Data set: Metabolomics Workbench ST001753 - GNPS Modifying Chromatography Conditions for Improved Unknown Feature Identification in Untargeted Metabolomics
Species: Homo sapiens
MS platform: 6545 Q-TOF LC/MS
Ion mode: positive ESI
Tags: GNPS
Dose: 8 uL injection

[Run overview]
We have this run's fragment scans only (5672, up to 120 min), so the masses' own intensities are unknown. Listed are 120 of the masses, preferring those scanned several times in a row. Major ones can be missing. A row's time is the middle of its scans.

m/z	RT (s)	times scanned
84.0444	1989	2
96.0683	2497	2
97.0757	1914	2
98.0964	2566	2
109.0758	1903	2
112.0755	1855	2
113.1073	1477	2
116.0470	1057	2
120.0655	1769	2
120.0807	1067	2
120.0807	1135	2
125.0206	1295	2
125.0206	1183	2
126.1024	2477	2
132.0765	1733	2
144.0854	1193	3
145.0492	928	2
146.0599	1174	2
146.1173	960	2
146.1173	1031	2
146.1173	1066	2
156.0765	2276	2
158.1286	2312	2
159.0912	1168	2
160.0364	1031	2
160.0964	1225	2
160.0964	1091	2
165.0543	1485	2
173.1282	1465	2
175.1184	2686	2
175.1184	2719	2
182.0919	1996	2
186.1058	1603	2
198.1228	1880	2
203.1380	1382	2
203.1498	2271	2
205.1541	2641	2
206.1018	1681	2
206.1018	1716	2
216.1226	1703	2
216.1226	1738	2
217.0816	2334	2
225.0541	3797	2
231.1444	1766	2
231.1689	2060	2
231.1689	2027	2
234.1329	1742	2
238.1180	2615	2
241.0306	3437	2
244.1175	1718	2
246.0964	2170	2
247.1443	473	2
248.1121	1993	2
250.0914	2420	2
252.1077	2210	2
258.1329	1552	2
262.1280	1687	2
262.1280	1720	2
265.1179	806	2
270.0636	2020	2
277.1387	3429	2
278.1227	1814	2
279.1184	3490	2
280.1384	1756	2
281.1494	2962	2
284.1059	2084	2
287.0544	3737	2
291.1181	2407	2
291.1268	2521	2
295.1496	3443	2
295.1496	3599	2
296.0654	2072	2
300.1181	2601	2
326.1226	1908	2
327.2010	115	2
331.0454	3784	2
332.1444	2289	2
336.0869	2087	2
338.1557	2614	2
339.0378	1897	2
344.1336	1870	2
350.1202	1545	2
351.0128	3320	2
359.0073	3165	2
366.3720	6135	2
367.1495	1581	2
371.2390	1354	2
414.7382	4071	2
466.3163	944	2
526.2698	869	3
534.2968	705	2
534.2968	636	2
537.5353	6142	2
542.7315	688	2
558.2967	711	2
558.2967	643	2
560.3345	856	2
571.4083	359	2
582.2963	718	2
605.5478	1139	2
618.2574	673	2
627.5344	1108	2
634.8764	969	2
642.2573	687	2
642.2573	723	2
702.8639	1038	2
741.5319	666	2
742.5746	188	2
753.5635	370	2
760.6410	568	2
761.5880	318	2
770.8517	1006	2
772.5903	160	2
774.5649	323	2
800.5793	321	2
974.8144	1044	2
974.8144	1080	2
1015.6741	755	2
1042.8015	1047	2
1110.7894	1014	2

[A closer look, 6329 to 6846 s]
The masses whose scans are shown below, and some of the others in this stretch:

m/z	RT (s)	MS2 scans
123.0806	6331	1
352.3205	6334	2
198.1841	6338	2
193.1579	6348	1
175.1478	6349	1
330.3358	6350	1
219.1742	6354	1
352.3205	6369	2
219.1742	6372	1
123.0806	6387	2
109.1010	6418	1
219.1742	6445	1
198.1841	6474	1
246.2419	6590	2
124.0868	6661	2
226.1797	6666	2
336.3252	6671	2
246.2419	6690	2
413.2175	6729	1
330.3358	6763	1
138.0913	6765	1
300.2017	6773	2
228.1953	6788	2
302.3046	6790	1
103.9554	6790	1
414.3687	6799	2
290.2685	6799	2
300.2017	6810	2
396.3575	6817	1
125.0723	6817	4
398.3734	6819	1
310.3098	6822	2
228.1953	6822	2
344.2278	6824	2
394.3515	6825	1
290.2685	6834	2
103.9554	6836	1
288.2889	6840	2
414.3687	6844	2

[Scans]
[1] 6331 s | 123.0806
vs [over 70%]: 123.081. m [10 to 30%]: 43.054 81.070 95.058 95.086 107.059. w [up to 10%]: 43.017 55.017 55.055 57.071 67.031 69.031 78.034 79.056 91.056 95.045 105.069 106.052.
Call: The ion is C8H11O+. (p = 0.97).
Candidates for C8H10O [M+H]+, with the chance of each:
1-methylbicyclo[3.2.0]hept-2-en-6-one, CC12C=CCC1C(=O)C2, p=0.16
4-methylbicyclo[3.2.0]hept-3-en-6-one, CC1=CCC2CC(=O)C12, p=0.08
1-methyl-3-oxatricyclo[3.2.1.02,4]oct-2(4)-ene, CC12CCC(C1)C1=C2O1, p=0.07
none of these, p=0.69
Annotated peaks:
123.081 precursor
105.069 C8H9+ (H2O lost)
95.086 C7H11+ (CO lost)
81.070 C6H9+ (C2H2O lost)
57.071 C4H9+ (C4H2O lost)
55.055 C4H7+ (C4H4O lost)
55.017 C3H3O+ (C5H8 lost)
43.054 C3H7+ (C5H4O lost)
43.017 C2H3O+ (C6H8 lost)

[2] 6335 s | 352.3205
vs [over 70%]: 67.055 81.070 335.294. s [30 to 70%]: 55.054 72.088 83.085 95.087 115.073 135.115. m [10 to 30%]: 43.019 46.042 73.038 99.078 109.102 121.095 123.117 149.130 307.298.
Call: The ion is C22H42NO2+. (p = 0.97).
Annotated peaks:
335.294 C22H39O2+ (NH3 lost)
307.298 C21H39O+ (CH3NO lost)
123.117 C9H15+
83.085 C6H11+
81.070 C6H9+
67.055 C5H7+
55.054 C4H7+

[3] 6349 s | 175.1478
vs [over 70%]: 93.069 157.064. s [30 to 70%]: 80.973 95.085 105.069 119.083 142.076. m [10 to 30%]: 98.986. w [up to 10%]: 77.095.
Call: Ion formula probably C13H19+. Some main peaks are unassigned, so the spectrum may be mixed.

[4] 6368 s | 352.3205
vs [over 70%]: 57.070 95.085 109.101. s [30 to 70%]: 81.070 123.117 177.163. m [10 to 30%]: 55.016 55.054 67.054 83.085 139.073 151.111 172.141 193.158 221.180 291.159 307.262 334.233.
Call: The ion is C22H42NO2+. (p = 0.97).
Annotated peaks:
307.262 C20H35O2+ (C2H7N lost)
193.158 C13H21O+
177.163 C13H21+
151.111 C10H15O+
123.117 C9H15+
109.101 C8H13+
95.085 C7H11+
83.085 C6H11+
81.070 C6H9+
67.054 C5H7+
57.070 C4H9+
55.054 C4H7+

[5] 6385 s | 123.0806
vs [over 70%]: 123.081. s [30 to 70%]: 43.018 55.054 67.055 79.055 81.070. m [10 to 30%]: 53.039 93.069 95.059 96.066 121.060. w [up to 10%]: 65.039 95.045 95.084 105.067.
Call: The ion is C8H11O+. (p = 1.00).
Annotated peaks:
123.081 precursor
81.070 C6H9+ (C2H2O lost)
79.055 C6H7+ (C2H4O lost)
67.055 C5H7+ (C3H4O lost)
65.039 C5H5+ (C3H6O lost)
55.054 C4H7+ (C4H4O lost)
53.039 C4H5+ (C4H6O lost)
43.018 C2H3O+ (C6H8 lost)

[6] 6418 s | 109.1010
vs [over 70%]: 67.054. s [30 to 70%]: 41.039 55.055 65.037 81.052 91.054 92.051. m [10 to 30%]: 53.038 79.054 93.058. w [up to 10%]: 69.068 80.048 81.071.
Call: The ion is C8H13+. May be an in-source fragment. (p = 0.93).
Annotated peaks:
79.054 C6H7+ (C2H6 lost)
67.054 C5H7+ (C3H6 lost)
55.055 C4H7+ (C4H6 lost)
53.038 C4H5+ (C4H8 lost)
41.039 C3H5+ (C5H8 lost)

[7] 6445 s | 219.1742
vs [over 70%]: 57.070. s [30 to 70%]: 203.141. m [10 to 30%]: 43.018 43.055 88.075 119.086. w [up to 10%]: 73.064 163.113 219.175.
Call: Likely formula C15H22O ([M+H]+, ion C15H23O+). (p = 0.94).
Candidates for C15H22O [M+H]+, with the chance of each:
3,5-Di-tert-butylbenzaldehyde, CC(C)(C)c1cc(C=O)cc(C(C)(C)C)c1, p=0.13
none of these, p=0.87
Annotated peaks:
219.175 precursor
119.086 C9H11+
73.064 C4H9O+
57.070 C4H9+
43.055 C3H7+
43.018 C2H3O+

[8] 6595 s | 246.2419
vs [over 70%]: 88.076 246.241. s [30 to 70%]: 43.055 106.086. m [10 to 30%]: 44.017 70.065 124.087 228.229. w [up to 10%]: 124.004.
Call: The ion is C14H32NO2+. (p = 1.00). Class: Fatty Acyls.
Annotated peaks:
246.241 precursor
43.055 C3H7+

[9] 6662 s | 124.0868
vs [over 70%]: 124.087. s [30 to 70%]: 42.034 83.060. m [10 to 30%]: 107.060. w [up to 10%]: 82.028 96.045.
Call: The ion is C6H10N3+. (p = 1.00).
Annotated peaks:
124.087 precursor
107.060 C6H7N2+ (NH3 lost)
83.060 C4H7N2+ (C2H3N lost)
42.034 C2H4N+ (C4H6N2 lost)

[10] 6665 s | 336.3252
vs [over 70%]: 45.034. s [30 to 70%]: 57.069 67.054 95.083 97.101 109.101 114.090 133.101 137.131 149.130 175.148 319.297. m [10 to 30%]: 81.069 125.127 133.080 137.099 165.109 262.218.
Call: The ion is C22H42NO+. (p = 0.96).
Annotated peaks:
175.148 C13H19+
133.101 C10H13+
109.101 C8H13+
97.101 C7H13+
81.069 C6H9+
67.054 C5H7+
57.069 C4H9+
45.034 C2H5O+

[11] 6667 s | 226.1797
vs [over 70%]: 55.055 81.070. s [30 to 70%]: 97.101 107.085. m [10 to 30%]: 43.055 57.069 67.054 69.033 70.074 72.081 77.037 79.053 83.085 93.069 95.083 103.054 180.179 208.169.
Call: Likely formula C13H23NO2 ([M+H]+, ion C13H24NO2+). (p = 0.90).
Annotated peaks:
208.169 C13H22NO+ (H2O lost)
107.085 C8H11+
103.054 C8H7+
97.101 C7H13+
93.069 C7H9+
83.085 C6H11+
81.070 C6H9+
72.081 C4H10N+
69.033 C4H5O+
67.054 C5H7+
55.055 C4H7+
43.055 C3H7+

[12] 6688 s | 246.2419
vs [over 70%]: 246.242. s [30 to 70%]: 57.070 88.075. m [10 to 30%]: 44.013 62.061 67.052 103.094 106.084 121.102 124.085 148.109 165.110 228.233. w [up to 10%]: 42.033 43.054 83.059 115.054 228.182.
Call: Likely formula C14H31NO2 ([M+H]+, ion C14H32NO2+). (p = 0.94).
Candidates, with the chance of each:
2-[decyl(2-hydroxyethyl)amino]ethanol, CCCCCCCCCCN(CCO)CCO as [M+H]+, p=0.34
Myristic acid, CCCCCCCCCCCCCC(=O)O as [M+NH4]+, p=0.23
none of these, p=0.43
Annotated peaks:
246.242 precursor
228.233 C14H30NO+ (H2O lost)
121.102 C9H13+
88.075 C4H10NO+
62.061 C2H8NO+
57.070 C4H9+
44.013 CH2NO+
43.054 C3H7+
42.033 C2H4N+

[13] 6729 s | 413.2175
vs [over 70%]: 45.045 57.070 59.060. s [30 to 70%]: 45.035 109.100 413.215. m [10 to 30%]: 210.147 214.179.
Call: Ion formula probably C22H29N4O4+. (p = 0.51).
Candidates for C22H28N4O4 [M+H]+, with the chance of each:
COc1ccc(-c2ccnc(NC3COC4C(NC(=O)C(C)(C)C)COC34)n2)cc1, p=0.19
none of these, p=0.81
Annotated peaks:
413.215 precursor
210.147 C10H18N4O+•
59.060 C2H7N2+
57.070 C4H9+

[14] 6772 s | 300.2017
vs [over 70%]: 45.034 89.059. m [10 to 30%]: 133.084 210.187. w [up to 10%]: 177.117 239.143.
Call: Best structure, with high confidence: Hexaethylene glycol, OCCOCCOCCOCCOCCOCCO (C12H26O7, [M+NH4]+). (p = 0.91).
Candidates for C12H26O7 [M+NH4]+, with the chance of each:
Hexaethylene glycol, OCCOCCOCCOCCOCCOCCO, p=0.91
none of these, p=0.09
Annotated peaks:
89.059 C4H9O2+
45.034 C2H5O+

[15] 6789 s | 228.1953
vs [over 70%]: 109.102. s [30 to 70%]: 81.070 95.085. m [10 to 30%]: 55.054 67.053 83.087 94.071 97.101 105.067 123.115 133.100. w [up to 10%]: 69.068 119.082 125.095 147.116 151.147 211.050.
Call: The ion is C13H26NO2+. This scan alone may not settle the call. (p = 0.96).
Annotated peaks:
151.147 C11H19+ (C2H7NO2 lost)
147.116 C11H15+
109.102 C8H13+
97.101 C7H13+
95.085 C7H11+
81.070 C6H9+
55.054 C4H7+

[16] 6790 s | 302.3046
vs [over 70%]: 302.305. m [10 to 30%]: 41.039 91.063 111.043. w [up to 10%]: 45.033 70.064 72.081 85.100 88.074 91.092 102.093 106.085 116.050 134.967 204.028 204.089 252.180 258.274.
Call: The ion is C18H40NO2+. (p = 0.98). Class: Fatty Acyls.
Annotated peaks:
302.305 precursor
85.100 C6H13+
72.081 C4H10N+
70.064 C4H8N+
45.033 C2H5O+
41.039 C3H5+

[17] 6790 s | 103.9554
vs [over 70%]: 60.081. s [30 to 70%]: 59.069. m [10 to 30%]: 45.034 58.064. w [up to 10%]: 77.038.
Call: Unassigned.

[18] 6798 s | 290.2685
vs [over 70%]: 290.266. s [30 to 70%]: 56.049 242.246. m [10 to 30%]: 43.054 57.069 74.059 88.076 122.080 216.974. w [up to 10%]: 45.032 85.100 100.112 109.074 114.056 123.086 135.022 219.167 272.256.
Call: By mass alone: 122.080 C4H12NO3+, 100.112 C6H14N+, 88.076 C4H10NO+, 74.059 C3H8NO+, 56.049 C3H6N+, 45.032 C2H5O+, 43.054 C3H7+.

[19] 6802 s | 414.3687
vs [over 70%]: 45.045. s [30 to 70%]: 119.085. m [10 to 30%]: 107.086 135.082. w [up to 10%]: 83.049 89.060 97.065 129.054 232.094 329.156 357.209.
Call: Ranked ion formulas (unconfirmed): C23H48N3O3+, score 0.69. If right, neutral C23H47N3O3, [M+H]+. Under C23H48N3O3+: assigned ions: 129.054 C6H9O3+, 119.085 C9H11+, 107.086 C8H11+, 97.065 C6H9O+, 83.049 C5H7O+.

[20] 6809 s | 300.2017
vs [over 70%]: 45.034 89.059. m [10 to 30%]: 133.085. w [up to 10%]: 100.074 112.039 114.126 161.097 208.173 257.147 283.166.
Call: [M+NH4]+ of C12H26O7, probably Hexaethylene glycol, OCCOCCOCCOCCOCCOCCO. (p = 0.89).
Candidates for C12H26O7 [M+NH4]+, with the chance of each:
Hexaethylene glycol, OCCOCCOCCOCCOCCOCCO, p=0.89
none of these, p=0.11
Annotated peaks:
133.085 C6H13O3+
89.059 C4H9O2+
45.034 C2H5O+

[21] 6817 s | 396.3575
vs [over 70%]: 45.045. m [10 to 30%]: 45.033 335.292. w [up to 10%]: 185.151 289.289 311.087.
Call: Ranked ion formulas (unconfirmed): C23H46N3O2+, score 0.53. If right, neutral C23H45N3O2, [M+H]+. Under C23H46N3O2+: fragments: 289.289 C21H37+, 45.033 C2H5O+.

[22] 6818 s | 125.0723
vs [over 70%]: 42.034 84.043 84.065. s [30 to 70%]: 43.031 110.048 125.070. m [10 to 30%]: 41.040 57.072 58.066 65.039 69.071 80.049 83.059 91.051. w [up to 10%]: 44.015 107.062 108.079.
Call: By mass alone: 80.049 C5H6N+, 65.039 C5H5+, 42.034 C2H4N+.

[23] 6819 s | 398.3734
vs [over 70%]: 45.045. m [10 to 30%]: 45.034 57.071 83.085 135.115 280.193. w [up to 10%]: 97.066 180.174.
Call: By mass alone: 83.085 C6H11+, 45.034 C2H5O+. Ranked ion formulas (unconfirmed): C23H48N3O2+, score 0.20.

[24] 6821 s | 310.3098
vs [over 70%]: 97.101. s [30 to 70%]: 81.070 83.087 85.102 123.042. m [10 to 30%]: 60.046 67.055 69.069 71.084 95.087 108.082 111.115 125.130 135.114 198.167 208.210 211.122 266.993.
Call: The ion is C20H40NO+.

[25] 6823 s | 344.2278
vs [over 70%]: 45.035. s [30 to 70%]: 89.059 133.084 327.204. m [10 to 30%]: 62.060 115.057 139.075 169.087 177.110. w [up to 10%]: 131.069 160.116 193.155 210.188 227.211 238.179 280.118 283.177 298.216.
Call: The ion is C14H34NO8+. This scan alone may not settle the call.

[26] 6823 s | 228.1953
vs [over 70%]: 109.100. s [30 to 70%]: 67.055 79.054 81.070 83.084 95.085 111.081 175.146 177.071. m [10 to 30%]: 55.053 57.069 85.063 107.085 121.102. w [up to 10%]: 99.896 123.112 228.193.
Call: The ion is C13H26NO2+. (p = 0.99).
Annotated peaks:
111.081 C7H11O+
107.085 C8H11+
95.085 C7H11+
81.070 C6H9+
79.054 C6H7+
67.055 C5H7+
57.069 C4H9+
55.053 C4H7+

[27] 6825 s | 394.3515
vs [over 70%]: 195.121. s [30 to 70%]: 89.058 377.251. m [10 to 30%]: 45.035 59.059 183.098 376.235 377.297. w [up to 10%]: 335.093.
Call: Ion formula probably C21H48NO5+. Some main peaks are unassigned, so the spectrum may be mixed.

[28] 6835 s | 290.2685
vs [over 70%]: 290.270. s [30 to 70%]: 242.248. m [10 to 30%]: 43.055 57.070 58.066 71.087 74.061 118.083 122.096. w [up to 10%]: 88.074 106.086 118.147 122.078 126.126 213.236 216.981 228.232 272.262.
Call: Likely formula C16H35NO3 ([M+H]+, ion C16H36NO3+). (p = 0.73). Class: Organonitrogen compounds.
Candidates for C16H35NO3 [M+H]+, with the chance of each:
N,N-bis(2-hydroxyethyl)dodecan-1-amine oxide, CCCCCCCCCCCC[N+]([O-])(CCO)CCO, p=0.36
none of these, p=0.64
Annotated peaks:
290.270 precursor
242.248 C15H32NO+ (CH4O2 lost)
228.232 C14H30NO+ (C2H6O2 lost)
122.096 C8H12N+
106.086 C4H12NO2+
74.061 C3H8NO+
58.066 C3H8N+
57.070 C4H9+
43.055 C3H7+

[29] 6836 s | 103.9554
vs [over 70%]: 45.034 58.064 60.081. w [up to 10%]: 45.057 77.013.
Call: Unassigned.

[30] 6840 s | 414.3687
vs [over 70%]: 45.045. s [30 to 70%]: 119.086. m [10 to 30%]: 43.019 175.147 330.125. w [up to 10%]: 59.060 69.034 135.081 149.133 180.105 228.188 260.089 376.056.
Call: Ranked ion formulas (unconfirmed): C23H48N3O3+, score 0.51. If right, neutral C23H47N3O3, [M+H]+. Under C23H48N3O3+: peaks explained: 175.147 C13H19+, 135.081 C9H11O+, 119.086 C9H11+, 69.034 C4H5O+, 59.060 C2H7N2+, 43.019 C2H3O+.

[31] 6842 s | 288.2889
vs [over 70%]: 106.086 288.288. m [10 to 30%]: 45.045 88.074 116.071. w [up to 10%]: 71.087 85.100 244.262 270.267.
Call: The ion is C17H38NO2+. (p = 1.00).
Annotated peaks:
288.288 precursor
244.262 C15H34NO+ (C2H4O lost)
85.100 C6H13+

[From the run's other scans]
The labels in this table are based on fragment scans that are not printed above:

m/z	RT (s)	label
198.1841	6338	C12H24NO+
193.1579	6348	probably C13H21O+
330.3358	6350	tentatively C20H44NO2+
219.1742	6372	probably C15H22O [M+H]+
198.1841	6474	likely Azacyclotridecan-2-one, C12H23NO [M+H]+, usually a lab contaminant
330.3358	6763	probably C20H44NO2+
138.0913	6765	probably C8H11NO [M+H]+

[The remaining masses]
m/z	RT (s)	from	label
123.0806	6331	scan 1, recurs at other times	C8H11O+ (perhaps background, or a peak's tail)
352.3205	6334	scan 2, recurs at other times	C22H42NO2+ (perhaps background, or a peak's tail)
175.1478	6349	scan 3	tentatively C13H19+ (the spectrum may be mixed)
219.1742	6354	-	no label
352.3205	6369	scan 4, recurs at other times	C22H42NO2+ (perhaps background, or a peak's tail)
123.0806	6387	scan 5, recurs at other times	C8H11O+ (perhaps background, or a peak's tail)
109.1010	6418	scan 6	probably C8H13+
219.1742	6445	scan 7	probably C15H22O [M+H]+
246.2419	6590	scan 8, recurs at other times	C14H32NO2+ (perhaps background, or a peak's tail)
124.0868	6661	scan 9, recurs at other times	C6H10N3+ (perhaps background, or a peak's tail)
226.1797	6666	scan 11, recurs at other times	probably C13H23NO2 [M+H]+ (perhaps background, or a peak's tail)
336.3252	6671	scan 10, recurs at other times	C22H42NO+ (perhaps background, or a peak's tail)
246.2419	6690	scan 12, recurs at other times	probably C14H31NO2 [M+H]+ (perhaps background, or a peak's tail)
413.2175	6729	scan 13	tentatively C22H29N4O4+
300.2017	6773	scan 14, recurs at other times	Hexaethylene glycol, C12H26O7 [M+NH4]+, usually a lab contaminant (perhaps background, or a peak's tail)
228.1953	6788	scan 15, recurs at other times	probably C13H26NO2+ (perhaps background, or a peak's tail)
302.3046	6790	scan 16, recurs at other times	C18H40NO2+ (perhaps background, or a peak's tail)
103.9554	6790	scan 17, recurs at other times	no label (perhaps background, or a peak's tail)
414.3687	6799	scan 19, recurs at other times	no label (perhaps background, or a peak's tail)
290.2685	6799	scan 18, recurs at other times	no label (perhaps background, or a peak's tail)
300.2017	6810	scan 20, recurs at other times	likely Hexaethylene glycol, C12H26O7 [M+NH4]+, usually a lab contaminant (perhaps background, or a peak's tail)
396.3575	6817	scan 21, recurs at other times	no label (perhaps background, or a peak's tail)
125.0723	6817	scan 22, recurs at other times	no label (perhaps background, or a peak's tail)
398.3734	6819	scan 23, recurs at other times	no label (perhaps background, or a peak's tail)
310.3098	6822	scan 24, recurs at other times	probably C20H40NO+ (perhaps background, or a peak's tail)
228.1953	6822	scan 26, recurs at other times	C13H26NO2+ (perhaps background, or a peak's tail)
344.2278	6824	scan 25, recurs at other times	probably C14H34NO8+ (perhaps background, or a peak's tail)
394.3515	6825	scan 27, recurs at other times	tentatively C21H48NO5+ (the spectrum may be mixed) (perhaps background, or a peak's tail)
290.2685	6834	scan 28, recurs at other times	probably C16H35NO3 [M+H]+ (perhaps background, or a peak's tail)
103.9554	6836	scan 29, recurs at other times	no label (perhaps background, or a peak's tail)
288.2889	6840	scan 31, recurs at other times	C17H38NO2+ (perhaps background, or a peak's tail)
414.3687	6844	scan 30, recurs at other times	no label (perhaps background, or a peak's tail)